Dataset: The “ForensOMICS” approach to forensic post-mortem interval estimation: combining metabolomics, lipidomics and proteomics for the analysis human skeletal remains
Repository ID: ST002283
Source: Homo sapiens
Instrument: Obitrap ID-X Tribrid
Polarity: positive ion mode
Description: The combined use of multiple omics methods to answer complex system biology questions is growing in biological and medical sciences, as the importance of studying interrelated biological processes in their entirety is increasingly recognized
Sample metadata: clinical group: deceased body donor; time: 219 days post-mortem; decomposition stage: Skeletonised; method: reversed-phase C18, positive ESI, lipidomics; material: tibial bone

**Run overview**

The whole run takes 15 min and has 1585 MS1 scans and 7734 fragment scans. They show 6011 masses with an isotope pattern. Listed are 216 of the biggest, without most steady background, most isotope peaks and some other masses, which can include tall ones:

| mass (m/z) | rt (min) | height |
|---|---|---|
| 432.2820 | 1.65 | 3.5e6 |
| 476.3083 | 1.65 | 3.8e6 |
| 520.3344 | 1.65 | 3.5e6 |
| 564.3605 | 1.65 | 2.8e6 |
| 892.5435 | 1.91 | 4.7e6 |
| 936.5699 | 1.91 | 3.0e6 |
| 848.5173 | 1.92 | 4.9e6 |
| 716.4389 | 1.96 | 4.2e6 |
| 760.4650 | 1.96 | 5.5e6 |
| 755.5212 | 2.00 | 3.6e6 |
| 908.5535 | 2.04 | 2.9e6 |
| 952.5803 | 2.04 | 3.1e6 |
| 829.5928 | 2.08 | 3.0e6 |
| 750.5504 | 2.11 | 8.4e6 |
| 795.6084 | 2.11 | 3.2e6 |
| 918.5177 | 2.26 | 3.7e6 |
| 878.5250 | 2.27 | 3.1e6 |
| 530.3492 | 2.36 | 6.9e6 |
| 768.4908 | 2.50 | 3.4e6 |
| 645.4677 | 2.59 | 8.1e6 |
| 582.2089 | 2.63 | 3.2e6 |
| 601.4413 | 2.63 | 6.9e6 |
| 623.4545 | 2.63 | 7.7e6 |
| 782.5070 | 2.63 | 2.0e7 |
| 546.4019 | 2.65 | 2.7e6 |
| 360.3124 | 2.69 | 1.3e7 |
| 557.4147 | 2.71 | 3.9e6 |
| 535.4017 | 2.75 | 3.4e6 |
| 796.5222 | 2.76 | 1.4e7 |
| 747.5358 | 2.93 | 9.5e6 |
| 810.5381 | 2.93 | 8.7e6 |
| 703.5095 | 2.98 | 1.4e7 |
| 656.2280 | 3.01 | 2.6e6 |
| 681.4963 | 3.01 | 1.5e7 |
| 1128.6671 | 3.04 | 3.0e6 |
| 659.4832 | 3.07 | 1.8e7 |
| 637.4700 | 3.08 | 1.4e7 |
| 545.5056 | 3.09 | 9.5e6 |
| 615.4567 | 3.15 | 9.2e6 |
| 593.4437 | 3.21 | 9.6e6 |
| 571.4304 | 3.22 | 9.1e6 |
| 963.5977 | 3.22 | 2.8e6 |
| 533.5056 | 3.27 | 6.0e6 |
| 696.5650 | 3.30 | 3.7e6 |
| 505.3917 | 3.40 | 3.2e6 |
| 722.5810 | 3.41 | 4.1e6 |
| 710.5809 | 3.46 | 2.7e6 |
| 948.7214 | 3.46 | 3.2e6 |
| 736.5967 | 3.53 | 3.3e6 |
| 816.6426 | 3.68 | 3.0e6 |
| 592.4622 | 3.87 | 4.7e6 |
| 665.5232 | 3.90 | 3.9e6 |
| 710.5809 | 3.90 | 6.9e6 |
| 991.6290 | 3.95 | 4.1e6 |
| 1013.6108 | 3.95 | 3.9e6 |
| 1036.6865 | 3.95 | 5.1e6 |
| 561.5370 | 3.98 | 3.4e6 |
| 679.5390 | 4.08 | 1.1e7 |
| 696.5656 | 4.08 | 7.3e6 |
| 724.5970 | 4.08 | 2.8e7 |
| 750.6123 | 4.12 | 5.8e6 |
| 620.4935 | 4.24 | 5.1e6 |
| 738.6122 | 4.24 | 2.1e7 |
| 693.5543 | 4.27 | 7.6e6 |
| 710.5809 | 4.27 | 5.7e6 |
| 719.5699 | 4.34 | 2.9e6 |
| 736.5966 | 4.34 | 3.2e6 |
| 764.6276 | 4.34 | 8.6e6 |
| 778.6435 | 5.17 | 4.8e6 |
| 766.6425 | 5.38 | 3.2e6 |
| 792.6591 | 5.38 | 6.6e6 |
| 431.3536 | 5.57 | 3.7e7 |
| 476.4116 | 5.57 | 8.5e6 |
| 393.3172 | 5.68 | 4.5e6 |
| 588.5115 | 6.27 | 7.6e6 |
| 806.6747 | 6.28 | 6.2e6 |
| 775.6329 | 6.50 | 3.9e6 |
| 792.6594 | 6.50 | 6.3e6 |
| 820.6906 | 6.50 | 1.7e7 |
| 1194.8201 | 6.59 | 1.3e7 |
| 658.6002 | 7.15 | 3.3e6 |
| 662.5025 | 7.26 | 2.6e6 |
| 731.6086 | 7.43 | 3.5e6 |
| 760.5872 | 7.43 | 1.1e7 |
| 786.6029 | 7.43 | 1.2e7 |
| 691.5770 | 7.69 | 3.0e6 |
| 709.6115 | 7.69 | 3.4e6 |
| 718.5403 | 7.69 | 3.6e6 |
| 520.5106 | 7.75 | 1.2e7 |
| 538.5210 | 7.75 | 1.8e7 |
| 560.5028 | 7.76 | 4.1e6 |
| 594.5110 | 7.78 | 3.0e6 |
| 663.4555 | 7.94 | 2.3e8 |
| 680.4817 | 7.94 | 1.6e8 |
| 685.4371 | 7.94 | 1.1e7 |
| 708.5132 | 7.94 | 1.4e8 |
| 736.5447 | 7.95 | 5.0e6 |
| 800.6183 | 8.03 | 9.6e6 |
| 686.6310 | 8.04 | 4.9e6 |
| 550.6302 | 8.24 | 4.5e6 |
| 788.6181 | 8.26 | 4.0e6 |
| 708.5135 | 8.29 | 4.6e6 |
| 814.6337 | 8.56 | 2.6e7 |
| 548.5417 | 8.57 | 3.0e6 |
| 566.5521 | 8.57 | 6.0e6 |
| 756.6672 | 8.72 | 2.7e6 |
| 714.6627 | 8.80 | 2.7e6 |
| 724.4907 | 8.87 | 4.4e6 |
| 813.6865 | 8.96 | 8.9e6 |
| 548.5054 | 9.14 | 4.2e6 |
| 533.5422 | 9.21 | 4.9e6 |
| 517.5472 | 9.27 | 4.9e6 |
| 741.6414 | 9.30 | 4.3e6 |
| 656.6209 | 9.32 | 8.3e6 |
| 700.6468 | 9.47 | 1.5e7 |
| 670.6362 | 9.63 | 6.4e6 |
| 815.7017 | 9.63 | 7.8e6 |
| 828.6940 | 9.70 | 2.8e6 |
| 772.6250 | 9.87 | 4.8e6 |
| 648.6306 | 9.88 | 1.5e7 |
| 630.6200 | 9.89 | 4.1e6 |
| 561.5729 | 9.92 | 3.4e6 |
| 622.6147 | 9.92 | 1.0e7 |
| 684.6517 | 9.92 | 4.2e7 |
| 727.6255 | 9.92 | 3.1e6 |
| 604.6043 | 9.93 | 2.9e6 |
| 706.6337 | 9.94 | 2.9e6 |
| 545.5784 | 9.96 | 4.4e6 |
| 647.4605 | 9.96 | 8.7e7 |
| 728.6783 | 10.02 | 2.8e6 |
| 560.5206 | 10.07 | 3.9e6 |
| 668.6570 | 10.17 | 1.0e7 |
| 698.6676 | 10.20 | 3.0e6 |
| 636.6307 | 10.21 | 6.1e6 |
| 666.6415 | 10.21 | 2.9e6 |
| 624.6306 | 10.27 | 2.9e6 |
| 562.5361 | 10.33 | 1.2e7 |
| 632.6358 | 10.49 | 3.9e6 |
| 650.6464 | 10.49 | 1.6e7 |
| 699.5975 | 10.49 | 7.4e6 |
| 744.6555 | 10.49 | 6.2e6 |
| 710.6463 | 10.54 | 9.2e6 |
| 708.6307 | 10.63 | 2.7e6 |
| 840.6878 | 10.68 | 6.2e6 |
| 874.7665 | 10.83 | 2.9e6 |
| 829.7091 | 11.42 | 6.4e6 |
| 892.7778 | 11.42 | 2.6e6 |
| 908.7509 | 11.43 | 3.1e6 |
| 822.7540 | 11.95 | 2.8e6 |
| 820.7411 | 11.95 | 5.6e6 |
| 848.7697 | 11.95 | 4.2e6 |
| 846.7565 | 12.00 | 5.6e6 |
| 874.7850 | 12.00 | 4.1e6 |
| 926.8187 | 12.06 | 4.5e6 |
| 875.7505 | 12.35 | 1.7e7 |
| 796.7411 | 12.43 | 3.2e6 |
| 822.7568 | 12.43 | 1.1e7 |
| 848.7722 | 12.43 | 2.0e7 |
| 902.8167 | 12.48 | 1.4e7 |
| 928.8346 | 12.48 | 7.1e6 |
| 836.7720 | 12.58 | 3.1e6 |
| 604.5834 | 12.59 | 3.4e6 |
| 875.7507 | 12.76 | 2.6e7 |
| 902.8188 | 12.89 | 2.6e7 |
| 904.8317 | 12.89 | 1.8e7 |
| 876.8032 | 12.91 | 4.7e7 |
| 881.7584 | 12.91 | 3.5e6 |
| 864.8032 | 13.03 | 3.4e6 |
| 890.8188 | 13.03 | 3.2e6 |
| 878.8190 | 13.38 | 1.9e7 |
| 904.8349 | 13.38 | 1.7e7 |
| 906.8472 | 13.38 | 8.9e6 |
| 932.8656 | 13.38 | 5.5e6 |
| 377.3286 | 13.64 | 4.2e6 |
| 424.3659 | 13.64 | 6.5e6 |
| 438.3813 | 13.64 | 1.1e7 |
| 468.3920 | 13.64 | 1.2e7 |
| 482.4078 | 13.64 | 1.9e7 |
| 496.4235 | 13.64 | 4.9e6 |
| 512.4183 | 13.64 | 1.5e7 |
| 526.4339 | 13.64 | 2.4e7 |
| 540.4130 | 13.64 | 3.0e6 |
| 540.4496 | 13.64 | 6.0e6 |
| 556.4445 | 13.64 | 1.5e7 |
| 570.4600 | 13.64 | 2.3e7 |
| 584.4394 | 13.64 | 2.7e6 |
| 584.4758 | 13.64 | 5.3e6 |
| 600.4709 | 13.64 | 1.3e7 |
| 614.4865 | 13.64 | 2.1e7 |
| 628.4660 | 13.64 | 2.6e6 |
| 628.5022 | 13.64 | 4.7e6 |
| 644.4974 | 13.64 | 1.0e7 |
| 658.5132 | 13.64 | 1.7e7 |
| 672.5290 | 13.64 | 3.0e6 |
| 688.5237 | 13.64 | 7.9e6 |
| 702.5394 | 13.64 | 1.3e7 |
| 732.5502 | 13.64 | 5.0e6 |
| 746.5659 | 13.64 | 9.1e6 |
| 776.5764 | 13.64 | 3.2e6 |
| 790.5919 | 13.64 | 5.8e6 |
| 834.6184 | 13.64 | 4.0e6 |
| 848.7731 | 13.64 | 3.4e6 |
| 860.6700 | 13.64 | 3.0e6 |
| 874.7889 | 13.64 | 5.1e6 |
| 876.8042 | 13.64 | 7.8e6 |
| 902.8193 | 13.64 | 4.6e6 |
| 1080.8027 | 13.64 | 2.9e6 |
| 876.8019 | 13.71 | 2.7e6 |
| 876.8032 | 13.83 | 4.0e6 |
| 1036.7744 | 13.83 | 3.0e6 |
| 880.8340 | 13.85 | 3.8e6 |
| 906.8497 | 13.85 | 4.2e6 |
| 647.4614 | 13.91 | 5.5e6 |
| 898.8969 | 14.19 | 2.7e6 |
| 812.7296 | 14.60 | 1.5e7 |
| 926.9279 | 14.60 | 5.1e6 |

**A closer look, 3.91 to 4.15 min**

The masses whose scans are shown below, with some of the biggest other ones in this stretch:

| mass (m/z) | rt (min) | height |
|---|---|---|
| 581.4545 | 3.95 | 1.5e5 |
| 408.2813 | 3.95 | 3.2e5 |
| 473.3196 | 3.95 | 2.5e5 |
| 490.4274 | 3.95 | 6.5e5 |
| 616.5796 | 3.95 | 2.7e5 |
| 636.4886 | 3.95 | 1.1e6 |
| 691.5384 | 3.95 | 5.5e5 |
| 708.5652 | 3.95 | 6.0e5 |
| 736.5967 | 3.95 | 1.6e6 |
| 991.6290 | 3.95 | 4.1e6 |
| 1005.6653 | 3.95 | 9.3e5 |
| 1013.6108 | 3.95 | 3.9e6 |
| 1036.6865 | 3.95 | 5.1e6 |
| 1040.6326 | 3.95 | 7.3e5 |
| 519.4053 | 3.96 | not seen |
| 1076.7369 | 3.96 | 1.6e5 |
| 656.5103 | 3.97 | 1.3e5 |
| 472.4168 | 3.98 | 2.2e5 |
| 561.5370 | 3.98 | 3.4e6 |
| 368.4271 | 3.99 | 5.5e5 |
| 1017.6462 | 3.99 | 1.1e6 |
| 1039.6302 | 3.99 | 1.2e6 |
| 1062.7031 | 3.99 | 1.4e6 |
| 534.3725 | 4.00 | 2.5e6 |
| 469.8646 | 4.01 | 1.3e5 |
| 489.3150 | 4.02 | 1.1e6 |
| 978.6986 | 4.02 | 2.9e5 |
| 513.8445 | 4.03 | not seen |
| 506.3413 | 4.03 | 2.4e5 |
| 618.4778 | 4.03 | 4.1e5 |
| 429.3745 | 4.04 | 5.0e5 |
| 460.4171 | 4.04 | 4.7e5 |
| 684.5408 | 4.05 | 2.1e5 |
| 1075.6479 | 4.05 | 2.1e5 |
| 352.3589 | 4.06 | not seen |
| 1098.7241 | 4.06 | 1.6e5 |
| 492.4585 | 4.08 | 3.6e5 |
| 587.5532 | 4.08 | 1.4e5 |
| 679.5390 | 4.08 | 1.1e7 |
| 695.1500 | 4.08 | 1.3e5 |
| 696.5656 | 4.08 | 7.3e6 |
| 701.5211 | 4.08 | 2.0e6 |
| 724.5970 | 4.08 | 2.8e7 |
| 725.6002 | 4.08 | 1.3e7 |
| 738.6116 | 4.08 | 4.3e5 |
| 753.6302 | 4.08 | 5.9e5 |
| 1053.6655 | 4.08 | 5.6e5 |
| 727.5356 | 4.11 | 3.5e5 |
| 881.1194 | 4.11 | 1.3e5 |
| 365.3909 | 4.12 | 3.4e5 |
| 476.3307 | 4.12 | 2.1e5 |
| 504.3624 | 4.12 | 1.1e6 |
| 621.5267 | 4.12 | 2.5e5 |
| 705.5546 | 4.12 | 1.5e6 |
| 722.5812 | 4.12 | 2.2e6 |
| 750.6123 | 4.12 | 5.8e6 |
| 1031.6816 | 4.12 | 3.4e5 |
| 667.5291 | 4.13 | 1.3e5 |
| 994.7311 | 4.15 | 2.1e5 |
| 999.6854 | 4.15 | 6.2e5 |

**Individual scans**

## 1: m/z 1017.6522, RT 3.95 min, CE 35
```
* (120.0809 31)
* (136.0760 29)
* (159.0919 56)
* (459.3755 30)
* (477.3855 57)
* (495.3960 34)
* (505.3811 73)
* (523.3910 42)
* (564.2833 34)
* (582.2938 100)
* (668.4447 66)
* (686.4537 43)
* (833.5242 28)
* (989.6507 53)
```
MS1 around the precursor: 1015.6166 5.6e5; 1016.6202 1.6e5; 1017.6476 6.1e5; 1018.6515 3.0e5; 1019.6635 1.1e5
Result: By mass alone: 159.0919 C10H11N2+, 136.0760 C8H10NO+, 120.0809 C8H10N+.

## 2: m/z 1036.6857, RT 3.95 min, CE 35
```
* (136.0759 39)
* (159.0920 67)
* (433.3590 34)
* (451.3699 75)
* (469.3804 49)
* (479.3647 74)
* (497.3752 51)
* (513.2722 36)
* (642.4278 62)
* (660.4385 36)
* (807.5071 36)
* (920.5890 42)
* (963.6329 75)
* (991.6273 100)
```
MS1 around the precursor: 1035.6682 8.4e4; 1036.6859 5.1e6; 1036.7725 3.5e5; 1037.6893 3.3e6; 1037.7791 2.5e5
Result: Losses from the precursor: C2H7N to 991.6273. By mass alone: 159.0920 C10H11N2+, 136.0759 C8H10NO+.

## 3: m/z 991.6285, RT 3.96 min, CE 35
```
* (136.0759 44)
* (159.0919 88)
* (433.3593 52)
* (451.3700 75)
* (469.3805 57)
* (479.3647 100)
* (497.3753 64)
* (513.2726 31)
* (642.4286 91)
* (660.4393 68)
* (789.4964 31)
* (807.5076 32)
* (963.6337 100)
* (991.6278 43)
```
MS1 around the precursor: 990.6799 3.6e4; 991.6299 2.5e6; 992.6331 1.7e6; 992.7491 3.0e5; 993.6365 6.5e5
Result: Tentative composition C58H83N6O8+. Confidence 0.50.
Peak formulas, by exact mass:
- 136.0759: C8H10NO+
- 159.0919: C10H11N2+
- 433.3593: C30H45N2+
- 451.3700: C30H47N2O+
- 469.3805: C30H49N2O2+
- 479.3647: C31H47N2O2+
- 497.3753: C31H49N2O3+
- 789.4964: C49H65N4O5+
- 807.5076: C49H67N4O6+
- 963.6337: C57H83N6O7+
- 991.6278: C58H83N6O8+ precursor

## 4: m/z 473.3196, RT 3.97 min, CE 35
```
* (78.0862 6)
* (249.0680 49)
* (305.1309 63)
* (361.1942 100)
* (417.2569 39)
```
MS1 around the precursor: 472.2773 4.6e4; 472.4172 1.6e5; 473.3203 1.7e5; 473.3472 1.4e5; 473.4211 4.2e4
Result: Ion C29H46O3P+, likely [M+H]+ of C29H45O3P; structure open. Confidence 0.92. Likely class: Benzene and substituted derivatives.
Peak formulas, by exact mass:
- 249.0680: C13H14O3P+
- 305.1309: C17H22O3P+
- 361.1942: C21H30O3P+
- 417.2569: C25H38O3P+
Chance of each structure for C29H45O3P [M+H]+:
- 0.25 CC(C)(C)c1ccc(OP(C)(=O)Oc2ccc(C(C)(C)C)cc2C(C)(C)C)c(C(C)(C)C)c1
- 0.14 bis(2,4-ditert-butylphenyl) methyl phosphite, COP(Oc1ccc(C(C)(C)C)cc1C(C)(C)C)Oc1ccc(C(C)(C)C)cc1C(C)(C)C
- 0.11 Cc1cc(C(C)(C)C)c(OP(O)Oc2ccc(C(C)(C)C)cc2C(C)(C)C)c(C(C)(C)C)c1
- 0.50 none of these

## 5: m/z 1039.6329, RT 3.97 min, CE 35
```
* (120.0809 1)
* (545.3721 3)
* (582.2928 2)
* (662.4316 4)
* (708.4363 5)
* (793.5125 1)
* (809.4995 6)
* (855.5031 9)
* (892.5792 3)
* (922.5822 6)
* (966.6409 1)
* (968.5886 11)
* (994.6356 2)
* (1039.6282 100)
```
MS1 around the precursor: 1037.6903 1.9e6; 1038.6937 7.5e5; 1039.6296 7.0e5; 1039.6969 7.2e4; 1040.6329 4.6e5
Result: By mass alone: 120.0809 C8H10N+.

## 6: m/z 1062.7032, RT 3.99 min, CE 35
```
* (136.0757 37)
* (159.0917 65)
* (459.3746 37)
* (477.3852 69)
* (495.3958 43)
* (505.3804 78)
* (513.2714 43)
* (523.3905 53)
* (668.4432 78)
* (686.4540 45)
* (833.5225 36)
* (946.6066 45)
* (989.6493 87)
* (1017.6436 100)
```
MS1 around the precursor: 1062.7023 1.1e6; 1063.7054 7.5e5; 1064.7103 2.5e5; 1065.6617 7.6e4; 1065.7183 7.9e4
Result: Losses from the precursor: C2H7N to 1017.6436. By mass alone: 159.0917 C10H11N2+, 136.0757 C8H10NO+.

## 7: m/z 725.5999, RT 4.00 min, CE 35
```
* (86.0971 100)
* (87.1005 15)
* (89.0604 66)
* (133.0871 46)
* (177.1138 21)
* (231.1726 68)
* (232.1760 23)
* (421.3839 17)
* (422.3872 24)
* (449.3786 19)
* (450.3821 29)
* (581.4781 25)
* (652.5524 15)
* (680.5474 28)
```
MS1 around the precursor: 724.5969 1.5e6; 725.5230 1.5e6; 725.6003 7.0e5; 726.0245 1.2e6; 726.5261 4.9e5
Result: Not annotated. The spectrum may be mixed.

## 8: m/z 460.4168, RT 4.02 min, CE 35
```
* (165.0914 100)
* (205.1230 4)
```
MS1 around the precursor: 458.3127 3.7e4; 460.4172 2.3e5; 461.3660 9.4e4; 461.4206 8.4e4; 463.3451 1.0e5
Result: Tentative composition C30H54NO2+. Confidence 0.64. Likely class: Prenol lipids.
Peak formulas, by exact mass:
- 165.0914: C10H13O2+

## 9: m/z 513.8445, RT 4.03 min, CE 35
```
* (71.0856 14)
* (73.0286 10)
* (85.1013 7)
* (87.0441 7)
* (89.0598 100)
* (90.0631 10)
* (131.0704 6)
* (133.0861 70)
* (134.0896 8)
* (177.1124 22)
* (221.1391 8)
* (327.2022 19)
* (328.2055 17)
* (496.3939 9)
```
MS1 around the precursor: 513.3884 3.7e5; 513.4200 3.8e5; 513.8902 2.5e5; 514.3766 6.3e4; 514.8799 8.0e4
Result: By mass alone: 131.0704 C6H11O3+, 89.0598 C4H9O2+, 87.0441 C4H7O2+, 85.1013 C6H13+, 73.0286 C3H5O2+, 71.0856 C5H11+.

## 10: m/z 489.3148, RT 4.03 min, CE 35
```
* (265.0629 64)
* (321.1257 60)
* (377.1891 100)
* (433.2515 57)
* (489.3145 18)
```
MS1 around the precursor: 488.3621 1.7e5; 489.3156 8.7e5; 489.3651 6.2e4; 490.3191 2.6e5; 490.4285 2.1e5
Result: Ion C29H46O4P+, likely [M+H]+ of C29H45O4P; structure open. Confidence 0.95. Likely class: Organic phosphoric acids and derivatives.
Peak formulas, by exact mass:
- 265.0629: C13H14O4P+
- 321.1257: C17H22O4P+
- 377.1891: C21H30O4P+
- 433.2515: C25H38O4P+
- 489.3145: C29H46O4P+ precursor

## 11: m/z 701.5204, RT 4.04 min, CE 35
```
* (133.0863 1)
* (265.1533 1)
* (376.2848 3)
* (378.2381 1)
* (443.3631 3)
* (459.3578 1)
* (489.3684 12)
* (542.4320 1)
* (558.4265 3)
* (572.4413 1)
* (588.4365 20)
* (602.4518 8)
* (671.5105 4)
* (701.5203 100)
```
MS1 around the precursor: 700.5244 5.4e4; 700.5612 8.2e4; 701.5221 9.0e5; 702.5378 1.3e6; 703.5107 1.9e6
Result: Tentative composition C38H70N4NaO6+. Confidence 0.78.
Peak formulas, by exact mass:
- 265.1533: C12H22N2NaO3+
- 376.2848: C23H38NO3+
- 443.3631: C28H47N2O2+
- 671.5105: C37H68N4NaO5+
- 701.5203: C38H70N4NaO6+ precursor

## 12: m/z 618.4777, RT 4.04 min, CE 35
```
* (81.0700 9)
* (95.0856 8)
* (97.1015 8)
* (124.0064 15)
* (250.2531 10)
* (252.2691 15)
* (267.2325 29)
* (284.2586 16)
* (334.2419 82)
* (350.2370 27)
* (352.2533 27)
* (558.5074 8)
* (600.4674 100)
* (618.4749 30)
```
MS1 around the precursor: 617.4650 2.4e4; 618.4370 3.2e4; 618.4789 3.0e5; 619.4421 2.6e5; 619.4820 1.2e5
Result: Ion C34H68NO6S+, likely [M+H]+ of C34H67NO6S; structure open. Confidence 0.89.
Peak formulas, by exact mass:
- 81.0700: C6H9+
- 95.0856: C7H11+
- 97.1015: C7H13+
- 124.0064: C2H6NO3S+
- 250.2531: C17H32N+
- 252.2691: C17H34N+
- 267.2325: C17H31O2+
- 284.2586: C17H34NO2+
- 334.2419: C17H36NO3S+
- 350.2370: C17H36NO4S+
- 600.4674: C34H66NO5S+
- 618.4749: C34H68NO6S+ precursor
Chance of each structure for C34H67NO6S [M+H]+:
- 0.10 CC(C)CCCCCCCCCCCC(=O)CC(=O)NC(CS(=O)(=O)O)C(O)CCCCCCCCCCCC(C)C (in silico)
- 0.90 none of these

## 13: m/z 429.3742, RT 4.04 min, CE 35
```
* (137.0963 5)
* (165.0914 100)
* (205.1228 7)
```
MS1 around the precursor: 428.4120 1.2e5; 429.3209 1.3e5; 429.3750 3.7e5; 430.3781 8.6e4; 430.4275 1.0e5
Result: Composition C29H49O2+; not identified further. Confidence 0.99. Likely class: Prenol lipids.
Peak formulas, by exact mass:
- 137.0963: C9H13O+
- 165.0914: C10H13O2+
- 205.1228: C13H17O2+

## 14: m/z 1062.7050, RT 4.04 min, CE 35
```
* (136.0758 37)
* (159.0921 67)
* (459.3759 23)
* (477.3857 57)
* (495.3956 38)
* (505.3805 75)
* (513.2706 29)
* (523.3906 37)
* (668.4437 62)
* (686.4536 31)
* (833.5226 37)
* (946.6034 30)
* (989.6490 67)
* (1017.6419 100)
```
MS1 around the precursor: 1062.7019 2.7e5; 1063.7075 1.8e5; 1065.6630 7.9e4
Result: By mass alone: 159.0921 C10H11N2+, 136.0758 C8H10NO+.

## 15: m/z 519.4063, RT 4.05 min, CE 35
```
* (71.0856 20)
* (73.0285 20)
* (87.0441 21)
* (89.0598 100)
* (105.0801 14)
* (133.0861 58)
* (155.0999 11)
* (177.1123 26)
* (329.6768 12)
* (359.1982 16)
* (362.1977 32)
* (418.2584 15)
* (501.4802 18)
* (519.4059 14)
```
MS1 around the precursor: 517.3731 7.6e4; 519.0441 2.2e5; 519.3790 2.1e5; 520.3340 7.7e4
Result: By mass alone: 89.0598 C4H9O2+, 87.0441 C4H7O2+, 73.0285 C3H5O2+, 71.0856 C5H11+.

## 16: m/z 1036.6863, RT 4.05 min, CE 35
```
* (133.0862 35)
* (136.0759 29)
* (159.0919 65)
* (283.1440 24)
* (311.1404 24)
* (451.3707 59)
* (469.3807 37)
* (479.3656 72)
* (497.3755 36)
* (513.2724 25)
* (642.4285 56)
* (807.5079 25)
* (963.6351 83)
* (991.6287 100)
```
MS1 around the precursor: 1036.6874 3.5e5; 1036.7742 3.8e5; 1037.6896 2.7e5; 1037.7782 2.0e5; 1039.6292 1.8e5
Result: Losses from the precursor: C2H7N to 991.6287. By mass alone: 159.0919 C10H11N2+, 136.0759 C8H10NO+. The spectrum may be mixed.

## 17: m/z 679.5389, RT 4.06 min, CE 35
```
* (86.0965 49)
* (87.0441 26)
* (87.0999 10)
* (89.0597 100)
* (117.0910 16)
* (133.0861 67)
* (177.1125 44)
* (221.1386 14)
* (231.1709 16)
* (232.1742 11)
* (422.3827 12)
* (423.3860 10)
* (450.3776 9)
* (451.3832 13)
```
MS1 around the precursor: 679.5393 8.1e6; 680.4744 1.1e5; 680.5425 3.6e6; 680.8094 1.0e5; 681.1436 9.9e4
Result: Comes out with scan 11, and together they fit one molecule, C38H70N4O6, as [M+Na]+ there and [M+H]+ here. The ion is then C38H71N4O6+.
Peak formulas, by exact mass:
- 86.0965: C5H12N+
- 87.0441: C4H7O2+
- 117.0910: C6H13O2+
- 231.1709: C11H23N2O3+

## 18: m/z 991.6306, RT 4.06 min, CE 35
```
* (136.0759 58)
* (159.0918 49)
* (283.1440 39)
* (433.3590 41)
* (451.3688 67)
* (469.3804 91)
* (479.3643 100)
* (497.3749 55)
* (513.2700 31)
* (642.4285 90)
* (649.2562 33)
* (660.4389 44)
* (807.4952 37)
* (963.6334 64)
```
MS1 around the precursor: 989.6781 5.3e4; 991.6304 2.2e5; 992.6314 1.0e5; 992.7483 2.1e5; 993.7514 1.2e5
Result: Tentative composition C58H83N6O8+. Confidence 0.50.
Peak formulas, by exact mass:
- 136.0759: C8H10NO+
- 159.0918: C10H11N2+
- 283.1440: C17H19N2O2+
- 433.3590: C30H45N2+
- 451.3688: C30H47N2O+
- 469.3804: C30H49N2O2+
- 479.3643: C31H47N2O2+
- 497.3749: C31H49N2O3+
- 513.2700: C27H37N4O6+
- 649.2562: C38H37N2O8+
- 660.4389: C40H58N3O5+
- 807.4952: C50H67N2O7+
- 963.6334: C57H83N6O7+

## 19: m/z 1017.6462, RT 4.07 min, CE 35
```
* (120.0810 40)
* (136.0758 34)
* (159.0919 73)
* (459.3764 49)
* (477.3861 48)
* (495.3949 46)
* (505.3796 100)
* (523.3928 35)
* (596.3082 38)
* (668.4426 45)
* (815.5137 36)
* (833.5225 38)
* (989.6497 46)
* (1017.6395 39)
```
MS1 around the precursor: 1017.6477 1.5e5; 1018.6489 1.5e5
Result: Losses from the precursor: CO to 989.6497. By mass alone: 159.0919 C10H11N2+, 136.0758 C8H10NO+, 120.0810 C8H10N+.

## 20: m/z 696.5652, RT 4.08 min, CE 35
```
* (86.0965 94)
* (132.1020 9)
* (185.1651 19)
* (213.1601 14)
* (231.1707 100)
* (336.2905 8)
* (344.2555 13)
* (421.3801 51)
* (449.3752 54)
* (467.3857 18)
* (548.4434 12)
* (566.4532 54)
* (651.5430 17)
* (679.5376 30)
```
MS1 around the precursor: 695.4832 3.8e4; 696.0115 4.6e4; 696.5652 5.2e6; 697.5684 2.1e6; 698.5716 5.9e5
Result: Elutes with scan 17, and together they fit one molecule, C38H70N4O6, as [M+H]+ there and [M+NH4]+ here. That would make the ion C38H74N5O6+.
Peak formulas, by exact mass:
- 86.0965: C5H12N+
- 132.1020: C6H14NO2+
- 185.1651: C10H21N2O+
- 213.1601: C11H21N2O2+
- 231.1707: C11H23N2O3+
- 336.2905: C21H38NO2+
- 344.2555: C17H34N3O4+
- 421.3801: C26H49N2O2+
- 449.3752: C27H49N2O3+
- 467.3857: C27H51N2O4+
- 548.4434: C32H58N3O4+
- 566.4532: C32H60N3O5+
- 651.5430: C37H71N4O5+
- 679.5376: C38H71N4O6+

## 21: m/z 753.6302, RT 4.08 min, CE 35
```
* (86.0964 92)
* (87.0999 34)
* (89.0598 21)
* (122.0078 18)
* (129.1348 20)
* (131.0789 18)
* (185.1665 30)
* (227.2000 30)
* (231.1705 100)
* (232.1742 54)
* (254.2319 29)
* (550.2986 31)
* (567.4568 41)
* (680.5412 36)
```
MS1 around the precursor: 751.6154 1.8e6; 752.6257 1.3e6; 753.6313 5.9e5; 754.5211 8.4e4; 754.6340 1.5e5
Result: By mass alone: 89.0598 C4H9O2+, 86.0964 C5H12N+.

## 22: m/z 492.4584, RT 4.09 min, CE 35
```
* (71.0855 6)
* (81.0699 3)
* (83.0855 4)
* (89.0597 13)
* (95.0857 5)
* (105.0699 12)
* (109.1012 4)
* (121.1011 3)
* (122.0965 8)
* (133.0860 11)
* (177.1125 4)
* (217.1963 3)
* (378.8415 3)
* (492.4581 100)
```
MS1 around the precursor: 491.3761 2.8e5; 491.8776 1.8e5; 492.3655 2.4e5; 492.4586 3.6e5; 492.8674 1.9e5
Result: By mass alone: 122.0965 C8H12N+, 121.1011 C9H13+, 109.1012 C8H13+, 105.0699 C8H9+, 95.0857 C7H11+, 89.0597 C4H9O2+, 83.0855 C6H11+, 81.0699 C6H9+, 71.0855 C5H11+. The spectrum may be mixed.

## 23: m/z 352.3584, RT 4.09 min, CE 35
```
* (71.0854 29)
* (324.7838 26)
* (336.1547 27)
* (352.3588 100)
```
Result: Tentative composition C23H46NO+.

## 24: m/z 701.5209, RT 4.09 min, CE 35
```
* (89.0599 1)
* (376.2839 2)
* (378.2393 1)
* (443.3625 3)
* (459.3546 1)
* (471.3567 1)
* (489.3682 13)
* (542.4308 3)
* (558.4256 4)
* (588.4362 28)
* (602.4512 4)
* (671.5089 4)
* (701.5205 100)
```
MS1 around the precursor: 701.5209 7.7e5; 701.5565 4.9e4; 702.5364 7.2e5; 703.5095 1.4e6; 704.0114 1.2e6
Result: Appears at about the same time as scan 17, and together they fit one molecule, C38H70N4O6, as [M+H]+ there and [M+Na]+ here. So this ion is probably C38H70N4NaO6+.
Peak formulas, by exact mass:
- 671.5089: C37H68N4NaO5+
- 701.5205: C38H70N4NaO6+ precursor

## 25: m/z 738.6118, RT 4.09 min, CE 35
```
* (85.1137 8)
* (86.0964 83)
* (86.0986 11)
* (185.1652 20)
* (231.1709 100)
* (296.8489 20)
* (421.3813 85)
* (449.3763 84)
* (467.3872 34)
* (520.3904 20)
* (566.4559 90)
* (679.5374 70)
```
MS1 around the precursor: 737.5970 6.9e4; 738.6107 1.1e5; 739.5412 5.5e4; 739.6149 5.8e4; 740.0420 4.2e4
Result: Losses from the precursor: C3H9N to 679.5374. By mass alone: 86.0964 C5H12N+.

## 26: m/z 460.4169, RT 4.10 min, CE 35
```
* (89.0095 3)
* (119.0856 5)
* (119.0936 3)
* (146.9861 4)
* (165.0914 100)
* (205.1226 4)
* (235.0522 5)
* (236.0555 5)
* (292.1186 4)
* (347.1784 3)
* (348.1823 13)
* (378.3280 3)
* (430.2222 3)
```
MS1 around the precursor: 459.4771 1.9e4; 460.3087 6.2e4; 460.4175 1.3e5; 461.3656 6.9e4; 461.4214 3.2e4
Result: Tentative composition C30H54NO2+. A better scan would help confirm this. Confidence 0.78.
Peak formulas, by exact mass:
- 119.0856: C9H11+
- 165.0914: C10H13O2+
- 205.1226: C13H17O2+

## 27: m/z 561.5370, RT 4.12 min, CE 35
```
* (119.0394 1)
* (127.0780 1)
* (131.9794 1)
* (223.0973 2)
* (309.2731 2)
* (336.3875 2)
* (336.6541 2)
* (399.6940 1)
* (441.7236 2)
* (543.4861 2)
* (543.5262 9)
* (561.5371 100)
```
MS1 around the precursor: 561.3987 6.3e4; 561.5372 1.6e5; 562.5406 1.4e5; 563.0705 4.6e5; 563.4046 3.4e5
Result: Losses from the precursor: H2O to 543.5262.

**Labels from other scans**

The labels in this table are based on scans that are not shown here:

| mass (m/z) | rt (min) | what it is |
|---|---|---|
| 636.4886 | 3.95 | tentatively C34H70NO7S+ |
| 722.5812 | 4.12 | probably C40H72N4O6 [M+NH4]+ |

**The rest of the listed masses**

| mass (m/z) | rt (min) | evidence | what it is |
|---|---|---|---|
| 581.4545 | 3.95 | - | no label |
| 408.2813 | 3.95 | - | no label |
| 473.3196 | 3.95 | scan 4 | probably C29H45O3P [M+H]+ |
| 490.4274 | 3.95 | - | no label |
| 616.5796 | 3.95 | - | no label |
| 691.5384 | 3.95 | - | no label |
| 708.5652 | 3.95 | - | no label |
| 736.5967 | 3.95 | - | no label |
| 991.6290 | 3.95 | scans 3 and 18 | tentatively C58H83N6O8+ |
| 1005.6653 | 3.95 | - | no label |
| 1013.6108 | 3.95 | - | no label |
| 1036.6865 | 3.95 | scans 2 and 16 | no label |
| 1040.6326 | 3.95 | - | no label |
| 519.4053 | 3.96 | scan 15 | no label |
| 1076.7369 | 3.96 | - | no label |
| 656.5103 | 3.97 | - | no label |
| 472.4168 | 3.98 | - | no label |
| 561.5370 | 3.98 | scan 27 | no label |
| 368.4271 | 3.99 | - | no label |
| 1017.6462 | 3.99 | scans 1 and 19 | no label |
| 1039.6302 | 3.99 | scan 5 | no label |
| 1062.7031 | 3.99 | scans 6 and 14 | no label |
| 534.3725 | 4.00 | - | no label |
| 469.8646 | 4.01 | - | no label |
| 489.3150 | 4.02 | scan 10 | probably C29H45O4P [M+H]+ |
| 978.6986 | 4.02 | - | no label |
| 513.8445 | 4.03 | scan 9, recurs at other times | no label (perhaps background, or a peak's tail) |
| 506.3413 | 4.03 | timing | probably [M+NH4]+ of the molecule that gives 489.3150 (C29H45O4P) |
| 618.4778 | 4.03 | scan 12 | probably C34H67NO6S [M+H]+ |
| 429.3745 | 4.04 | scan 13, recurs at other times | C29H49O2+ (perhaps background, or a peak's tail) |
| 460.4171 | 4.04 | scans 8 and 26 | tentatively C30H54NO2+ |
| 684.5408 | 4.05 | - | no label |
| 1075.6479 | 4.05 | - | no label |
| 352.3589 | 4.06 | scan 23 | tentatively C23H46NO+ (not in the survey scan, so doubtful) |
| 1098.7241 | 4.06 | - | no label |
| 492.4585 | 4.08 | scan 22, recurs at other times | no label (perhaps background, or a peak's tail) |
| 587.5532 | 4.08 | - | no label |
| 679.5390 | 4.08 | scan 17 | probably C38H70N4O6 [M+H]+ |
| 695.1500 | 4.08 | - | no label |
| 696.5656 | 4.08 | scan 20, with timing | probably [M+NH4]+ of the molecule that gives 679.5390 (C38H70N4O6) |
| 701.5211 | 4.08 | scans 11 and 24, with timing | probably [M+Na]+ of the molecule that gives 679.5390 (C38H70N4O6) |
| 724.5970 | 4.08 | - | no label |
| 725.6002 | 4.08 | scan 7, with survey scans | probably an isotope peak of 724.5970 |
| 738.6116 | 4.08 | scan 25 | no label |
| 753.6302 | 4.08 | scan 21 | no label |
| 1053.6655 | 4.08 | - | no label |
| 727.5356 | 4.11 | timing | probably [M+Na]+ of the molecule that gives 722.5812 (C40H72N4O6) |
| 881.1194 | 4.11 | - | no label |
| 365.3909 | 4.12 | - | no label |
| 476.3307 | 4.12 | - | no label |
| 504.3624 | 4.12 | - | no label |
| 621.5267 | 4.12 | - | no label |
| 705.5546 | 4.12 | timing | probably [M+H]+ of the molecule that gives 722.5812 (C40H72N4O6) |
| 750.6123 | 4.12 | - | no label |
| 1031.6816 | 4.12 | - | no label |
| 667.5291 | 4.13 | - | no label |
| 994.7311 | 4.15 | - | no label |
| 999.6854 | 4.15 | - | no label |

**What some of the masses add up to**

- At 4.02 min, 2 masses probably come from one molecule, C29H45O4P: 489.3150 [M+H]+ and 506.3413 [M+NH4]+.
- At 4.08 min, 3 masses probably come from one molecule, C38H70N4O6: 679.5390 [M+H]+, 701.5211 [M+Na]+ and 696.5656 [M+NH4]+.
- At 4.12 min, 3 masses probably come from one molecule, C40H72N4O6: 722.5812 [M+NH4]+, 705.5546 [M+H]+ and 727.5356 [M+Na]+.